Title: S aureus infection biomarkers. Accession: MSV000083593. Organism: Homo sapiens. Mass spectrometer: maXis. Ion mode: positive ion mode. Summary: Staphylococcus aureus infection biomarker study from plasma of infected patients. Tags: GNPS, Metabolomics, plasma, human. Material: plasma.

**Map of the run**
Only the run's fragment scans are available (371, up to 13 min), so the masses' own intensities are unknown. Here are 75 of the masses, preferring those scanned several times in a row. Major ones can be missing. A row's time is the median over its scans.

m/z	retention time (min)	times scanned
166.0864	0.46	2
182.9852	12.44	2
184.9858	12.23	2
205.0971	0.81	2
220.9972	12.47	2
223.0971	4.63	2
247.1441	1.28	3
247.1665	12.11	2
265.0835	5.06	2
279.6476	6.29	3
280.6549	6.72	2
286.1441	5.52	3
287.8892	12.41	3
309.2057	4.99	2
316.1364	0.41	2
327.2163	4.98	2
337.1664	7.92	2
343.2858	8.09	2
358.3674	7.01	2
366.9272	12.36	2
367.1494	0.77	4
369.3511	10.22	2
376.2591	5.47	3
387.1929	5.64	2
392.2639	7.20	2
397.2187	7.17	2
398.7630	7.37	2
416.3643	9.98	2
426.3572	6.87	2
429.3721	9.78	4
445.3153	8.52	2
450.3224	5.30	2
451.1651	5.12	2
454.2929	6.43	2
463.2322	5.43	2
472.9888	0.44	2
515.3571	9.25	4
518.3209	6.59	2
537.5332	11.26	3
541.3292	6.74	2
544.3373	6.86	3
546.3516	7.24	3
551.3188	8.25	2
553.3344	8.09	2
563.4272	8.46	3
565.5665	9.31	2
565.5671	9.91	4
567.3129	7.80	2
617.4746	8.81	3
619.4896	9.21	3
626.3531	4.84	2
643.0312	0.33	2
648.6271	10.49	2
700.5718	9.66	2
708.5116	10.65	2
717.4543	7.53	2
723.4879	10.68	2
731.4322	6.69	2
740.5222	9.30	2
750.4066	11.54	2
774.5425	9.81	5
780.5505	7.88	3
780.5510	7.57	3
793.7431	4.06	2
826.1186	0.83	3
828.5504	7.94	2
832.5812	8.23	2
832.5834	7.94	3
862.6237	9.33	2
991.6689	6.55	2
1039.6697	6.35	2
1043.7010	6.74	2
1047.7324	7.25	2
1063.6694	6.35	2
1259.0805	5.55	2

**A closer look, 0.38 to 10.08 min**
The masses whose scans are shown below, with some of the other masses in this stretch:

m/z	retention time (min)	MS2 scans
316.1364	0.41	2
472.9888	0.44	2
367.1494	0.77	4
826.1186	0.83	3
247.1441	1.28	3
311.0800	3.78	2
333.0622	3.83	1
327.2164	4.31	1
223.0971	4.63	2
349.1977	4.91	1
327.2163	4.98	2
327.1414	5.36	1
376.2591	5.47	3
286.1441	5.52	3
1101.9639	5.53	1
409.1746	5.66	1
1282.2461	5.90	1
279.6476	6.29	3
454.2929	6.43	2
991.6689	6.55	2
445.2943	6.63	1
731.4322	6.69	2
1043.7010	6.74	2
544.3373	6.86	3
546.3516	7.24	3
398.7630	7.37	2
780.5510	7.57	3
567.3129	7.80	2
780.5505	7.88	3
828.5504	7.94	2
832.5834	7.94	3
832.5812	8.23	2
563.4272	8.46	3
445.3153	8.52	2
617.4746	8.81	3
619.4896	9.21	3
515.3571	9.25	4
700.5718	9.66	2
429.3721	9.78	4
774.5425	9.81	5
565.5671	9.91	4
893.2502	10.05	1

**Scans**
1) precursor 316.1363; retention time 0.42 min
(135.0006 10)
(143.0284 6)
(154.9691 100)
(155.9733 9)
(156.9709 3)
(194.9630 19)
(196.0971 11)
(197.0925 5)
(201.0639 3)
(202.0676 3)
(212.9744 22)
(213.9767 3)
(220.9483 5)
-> Composition C12H23NNaO7+; not identified further. A better scan would help confirm this. Much of the strong signal is not assigned to this ion.

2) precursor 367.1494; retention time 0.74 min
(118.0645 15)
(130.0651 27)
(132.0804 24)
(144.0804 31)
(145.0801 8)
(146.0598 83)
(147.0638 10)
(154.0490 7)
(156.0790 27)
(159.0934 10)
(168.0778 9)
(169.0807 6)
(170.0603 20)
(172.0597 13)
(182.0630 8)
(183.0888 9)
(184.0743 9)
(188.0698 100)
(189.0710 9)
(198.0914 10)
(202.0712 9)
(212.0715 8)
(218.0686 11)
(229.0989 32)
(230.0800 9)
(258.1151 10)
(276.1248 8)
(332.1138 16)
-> [M+H]+ of C17H22N2O7, probably 1-beta-D-Glucopyranosyl-L-tryptophan, NC(Cc1cn(C2OC(CO)C(O)C(O)C2O)c2ccccc12)C(=O)O. (p = 0.70).
Chance of each structure for C17H22N2O7 [M+H]+: 1-beta-D-Glucopyranosyl-L-tryptophan, NC(Cc1cn(C2OC(CO)C(O)C(O)C2O)c2ccccc12)C(=O)O 70%; Tryptophan 2-C-mannoside, NC(Cc1c(C2OC(CO)C(O)C(O)C2O)[nH]c2ccccc12)C(=O)O 9%; something else 21%
Peak formulas, by exact mass: 118.0645 = C8H8N+; 130.0651 = C9H8N+ indolylmethyl (quinolinium); 132.0804 = C9H10N+; 144.0804 = C10H10N+; 146.0598 = C9H8NO+; 154.0490 = C7H8NO3+; 170.0603 = C11H8NO+; 172.0597 = C7H10NO4+; 188.0698 = C11H10NO2+; 198.0914 = C13H12NO+; 202.0712 = C8H12NO5+; 218.0686 = C11H10N2O3+•; 230.0800 = C13H12NO3+; 332.1138 = C17H18NO6+ (loss of H2O + NH3)

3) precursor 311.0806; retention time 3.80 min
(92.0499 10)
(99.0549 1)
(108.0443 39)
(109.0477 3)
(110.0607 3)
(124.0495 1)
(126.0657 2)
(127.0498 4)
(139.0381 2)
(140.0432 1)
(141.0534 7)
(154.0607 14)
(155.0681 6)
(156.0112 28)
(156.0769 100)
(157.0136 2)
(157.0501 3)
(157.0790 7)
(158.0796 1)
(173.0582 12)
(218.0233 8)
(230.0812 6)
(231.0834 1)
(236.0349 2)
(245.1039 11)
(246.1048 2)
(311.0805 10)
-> [M+H]+ of C12H14N4O4S, probably Sulfadimethoxine, COc1cc(NS(=O)(=O)c2ccc(N)cc2)nc(OC)n1. (p = 0.78).
Chance of each structure for C12H14N4O4S [M+H]+: Sulfadimethoxine, COc1cc(NS(=O)(=O)c2ccc(N)cc2)nc(OC)n1 78%; sulphamoprine, COc1cc(OC)nc(NS(=O)(=O)c2ccc(N)cc2)n1 9%; Sulfadoxine, COc1ncnc(NS(=O)(=O)c2ccc(N)cc2)c1OC 5%; something else 8%
Peak formulas, by exact mass: 92.0499 = C6H6N+ (*c1ccc(N)cc1); 108.0443 = C6H6NO+; 127.0498 = C5H7N2O2+; 154.0607 = C6H8N3O2+ (*Nc1cc(OC)nc(OC)n1); 156.0112 = C6H6NO2S+ (*S(=O)(=O)c1ccc(N)cc1); 156.0769 = C6H10N3O2+ (*Nc1cc(OC)nc(OC)n1); 173.0582 = C9H7N3O+•; 218.0233 = C6H8N3O4S+ (*S(=O)(=O)Nc1cc(OC)nc(OC)n1); 245.1039 = C12H13N4O2+ (loss of H2O2S); 311.0805 = C12H15N4O4S+ precursor

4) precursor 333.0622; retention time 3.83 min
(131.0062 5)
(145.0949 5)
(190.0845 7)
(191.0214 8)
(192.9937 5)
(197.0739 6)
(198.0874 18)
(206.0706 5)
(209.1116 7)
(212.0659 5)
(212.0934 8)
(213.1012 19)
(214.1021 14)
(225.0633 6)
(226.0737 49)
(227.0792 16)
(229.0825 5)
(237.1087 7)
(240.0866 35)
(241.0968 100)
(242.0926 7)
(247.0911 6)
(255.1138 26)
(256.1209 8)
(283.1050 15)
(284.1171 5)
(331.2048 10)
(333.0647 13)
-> Elutes with scan 3, and the two masses fit one molecule, C12H14N4O4S, as [M+H]+ there and [M+Na]+ here. So this ion is probably C12H14N4NaO4S+.

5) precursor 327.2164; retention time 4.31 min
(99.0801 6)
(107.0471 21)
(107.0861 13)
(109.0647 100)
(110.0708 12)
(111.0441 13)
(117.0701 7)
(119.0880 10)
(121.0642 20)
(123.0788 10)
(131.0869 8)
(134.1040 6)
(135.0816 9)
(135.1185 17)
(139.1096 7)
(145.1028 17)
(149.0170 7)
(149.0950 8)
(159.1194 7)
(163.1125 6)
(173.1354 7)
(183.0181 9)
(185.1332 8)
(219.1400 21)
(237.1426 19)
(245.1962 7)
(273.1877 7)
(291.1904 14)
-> Ion formula probably C18H31O5+. This spectrum alone may not be enough to confirm it. (p = 0.66).
Peak formulas, by exact mass: 99.0801 = C6H11O+; 107.0861 = C8H11+; 109.0647 = C7H9O+; 111.0441 = C6H7O2+; 117.0701 = C9H9+; 121.0642 = C8H9O+; 163.1125 = C11H15O+

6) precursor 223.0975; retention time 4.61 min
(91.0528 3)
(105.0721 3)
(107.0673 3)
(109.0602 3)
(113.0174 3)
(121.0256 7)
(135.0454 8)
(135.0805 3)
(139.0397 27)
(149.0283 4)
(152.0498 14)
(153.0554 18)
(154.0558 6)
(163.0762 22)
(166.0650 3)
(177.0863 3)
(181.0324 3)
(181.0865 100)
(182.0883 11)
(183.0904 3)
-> Ion formula probably C12H15O4+. A better scan would help confirm this. (p = 0.78).
Peak formulas, by exact mass: 139.0397 = C7H7O3+ (loss of C5H8O); 153.0554 = C8H9O3+ (loss of C4H6O); 163.0762 = C10H11O2+ (loss of C2H4O2); 181.0865 = C10H13O3+ (loss of C2H2O)

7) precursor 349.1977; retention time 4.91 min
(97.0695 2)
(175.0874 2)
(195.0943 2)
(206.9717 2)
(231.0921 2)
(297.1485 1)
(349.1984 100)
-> Composition C18H30NaO5+; not identified further. Another ion of the same compound would help confirm this.

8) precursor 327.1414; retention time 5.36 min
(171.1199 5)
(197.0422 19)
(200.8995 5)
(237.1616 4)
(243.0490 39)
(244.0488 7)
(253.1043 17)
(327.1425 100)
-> Composition C14H24NaO7+; not identified further. Another ion of the same compound would help confirm this.

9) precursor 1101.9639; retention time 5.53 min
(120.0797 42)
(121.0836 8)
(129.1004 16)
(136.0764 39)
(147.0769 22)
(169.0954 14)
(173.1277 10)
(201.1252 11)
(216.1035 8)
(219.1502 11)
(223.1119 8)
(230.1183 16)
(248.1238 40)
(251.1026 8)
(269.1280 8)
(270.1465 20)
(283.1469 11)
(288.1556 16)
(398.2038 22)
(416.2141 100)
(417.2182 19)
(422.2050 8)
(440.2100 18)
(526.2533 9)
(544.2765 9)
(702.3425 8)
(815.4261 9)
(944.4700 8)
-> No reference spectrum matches. No formula scored well. Low-mass fragments fit 136.0764 C8H10NO+. Often a marker: 136.0764 (tyrosine immonium); isomers are possible.

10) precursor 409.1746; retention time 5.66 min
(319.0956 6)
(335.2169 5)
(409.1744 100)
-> Ion formula probably C21H26N2NaO5+. Another ion of the same compound would help confirm this. (p = 0.59).
Peak formulas, by exact mass: 319.0956 = C18H16NaO4+ (loss of C3H10N2O); 409.1744 = C21H26N2NaO5+ precursor

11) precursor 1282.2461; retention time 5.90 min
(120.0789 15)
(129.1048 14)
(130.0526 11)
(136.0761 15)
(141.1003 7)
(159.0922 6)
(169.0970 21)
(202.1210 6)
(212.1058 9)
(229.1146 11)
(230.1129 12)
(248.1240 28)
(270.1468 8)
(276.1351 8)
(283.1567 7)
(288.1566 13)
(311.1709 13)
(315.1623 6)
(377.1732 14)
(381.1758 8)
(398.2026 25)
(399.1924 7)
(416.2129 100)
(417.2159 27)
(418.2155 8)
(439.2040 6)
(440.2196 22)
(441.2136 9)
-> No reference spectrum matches. No formula scored well. Low-mass fragments fit 159.0922 C10H11N2+, 136.0761 C8H10NO+. Often a marker: 136.0761 (tyrosine immonium); isomers are possible.

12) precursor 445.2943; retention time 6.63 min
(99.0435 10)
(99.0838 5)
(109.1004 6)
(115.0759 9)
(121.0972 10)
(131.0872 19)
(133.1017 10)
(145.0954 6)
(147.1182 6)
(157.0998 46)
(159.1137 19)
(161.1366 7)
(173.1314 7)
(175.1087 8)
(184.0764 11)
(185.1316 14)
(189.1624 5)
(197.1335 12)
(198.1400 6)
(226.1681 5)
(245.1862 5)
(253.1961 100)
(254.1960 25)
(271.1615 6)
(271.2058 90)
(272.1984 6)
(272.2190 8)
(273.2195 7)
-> Ion formula probably C27H41O5+. This spectrum alone may not be enough to confirm it. (p = 0.75).
Peak formulas, by exact mass: 99.0435 = C5H7O2+; 109.1004 = C8H13+; 115.0759 = C6H11O2+; 133.1017 = C10H13+; 185.1316 = C14H17+; 253.1961 = C19H25+; 271.2058 = C19H27O+

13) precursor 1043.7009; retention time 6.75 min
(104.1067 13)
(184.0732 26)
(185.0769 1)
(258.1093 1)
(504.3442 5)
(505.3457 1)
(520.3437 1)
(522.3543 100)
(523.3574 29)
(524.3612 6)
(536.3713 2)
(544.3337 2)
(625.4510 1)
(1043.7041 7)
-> Composition C52H105N2O14P2+; not identified further. Much of the strong signal is not assigned to this ion.

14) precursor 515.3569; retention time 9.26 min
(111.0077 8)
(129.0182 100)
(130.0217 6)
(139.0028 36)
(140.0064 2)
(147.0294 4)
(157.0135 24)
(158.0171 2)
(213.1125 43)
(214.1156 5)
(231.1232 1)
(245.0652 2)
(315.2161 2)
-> [M+H]+ of C28H50O8, probably Butyryl trihexyl citrate, CCCCCCOC(=O)CC(CC(=O)OCCCCCC)(OC(=O)CCC)C(=O)OCCCCCC. (p = 0.81).
Chance of each structure for C28H50O8 [M+H]+: Butyryl trihexyl citrate, CCCCCCOC(=O)CC(CC(=O)OCCCCCC)(OC(=O)CCC)C(=O)OCCCCCC 81%; something else 19%
Peak formulas, by exact mass: 111.0077 = C5H3O3+; 129.0182 = C5H5O4+; 157.0135 = C6H5O5+; 213.1125 = C11H17O4+

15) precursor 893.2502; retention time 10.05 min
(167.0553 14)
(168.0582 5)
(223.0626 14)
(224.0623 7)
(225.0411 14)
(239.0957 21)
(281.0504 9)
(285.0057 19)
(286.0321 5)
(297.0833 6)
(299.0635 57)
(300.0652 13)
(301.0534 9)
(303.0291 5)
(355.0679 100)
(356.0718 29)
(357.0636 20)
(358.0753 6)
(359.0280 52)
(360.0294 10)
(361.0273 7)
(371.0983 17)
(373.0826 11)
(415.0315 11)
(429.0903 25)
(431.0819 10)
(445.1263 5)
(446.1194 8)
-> Reads as siloxane background ion. (p = 0.95)

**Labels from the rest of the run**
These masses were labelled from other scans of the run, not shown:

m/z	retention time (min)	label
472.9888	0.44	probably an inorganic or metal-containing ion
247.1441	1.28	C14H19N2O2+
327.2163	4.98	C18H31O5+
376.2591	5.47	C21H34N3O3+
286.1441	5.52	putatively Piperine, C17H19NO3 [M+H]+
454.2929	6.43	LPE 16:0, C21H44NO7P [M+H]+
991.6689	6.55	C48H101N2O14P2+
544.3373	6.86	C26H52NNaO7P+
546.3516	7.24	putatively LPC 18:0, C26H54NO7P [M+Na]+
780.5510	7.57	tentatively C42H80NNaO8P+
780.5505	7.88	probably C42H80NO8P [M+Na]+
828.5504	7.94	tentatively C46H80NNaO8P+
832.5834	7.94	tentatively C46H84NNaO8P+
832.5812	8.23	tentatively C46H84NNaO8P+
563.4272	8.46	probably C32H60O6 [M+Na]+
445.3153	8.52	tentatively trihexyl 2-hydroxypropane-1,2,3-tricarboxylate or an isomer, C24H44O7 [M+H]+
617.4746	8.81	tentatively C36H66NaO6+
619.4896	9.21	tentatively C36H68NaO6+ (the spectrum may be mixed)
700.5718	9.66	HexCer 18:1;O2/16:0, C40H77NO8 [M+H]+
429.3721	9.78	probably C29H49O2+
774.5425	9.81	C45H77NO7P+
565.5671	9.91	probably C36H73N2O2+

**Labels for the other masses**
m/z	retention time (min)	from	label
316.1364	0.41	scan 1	probably C12H23NNaO7+ (the spectrum may be mixed)
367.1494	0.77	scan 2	likely 1-beta-D-Glucopyranosyl-L-tryptophan, C17H22N2O7 [M+H]+
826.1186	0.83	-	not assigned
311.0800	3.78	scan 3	likely Sulfadimethoxine, C12H14N4O4S [M+H]+, often an added standard
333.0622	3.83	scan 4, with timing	probably [M+Na]+ of the molecule that gives 311.0800 (likely Sulfadimethoxine), often an added standard
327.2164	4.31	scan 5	tentatively C18H31O5+
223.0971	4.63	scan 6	tentatively C12H15O4+
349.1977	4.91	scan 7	probably C18H30NaO5+
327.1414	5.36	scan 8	probably C14H24NaO7+
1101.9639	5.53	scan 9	not assigned
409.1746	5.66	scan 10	tentatively C21H26N2NaO5+
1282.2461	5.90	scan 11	not assigned
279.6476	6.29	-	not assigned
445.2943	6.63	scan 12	tentatively C27H41O5+
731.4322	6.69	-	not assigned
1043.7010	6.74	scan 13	probably C52H105N2O14P2+ (the spectrum may be mixed)
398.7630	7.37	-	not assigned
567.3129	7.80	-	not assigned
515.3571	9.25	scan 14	likely Butyryl trihexyl citrate, C28H50O8 [M+H]+, usually a lab contaminant
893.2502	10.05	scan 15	probably a siloxane background ion

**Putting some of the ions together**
- At 3.78 min, 2 masses probably come from one molecule, likely Sulfadimethoxine (C12H14N4O4S), often an added standard: 311.0800 [M+H]+ and 333.0622 [M+Na]+.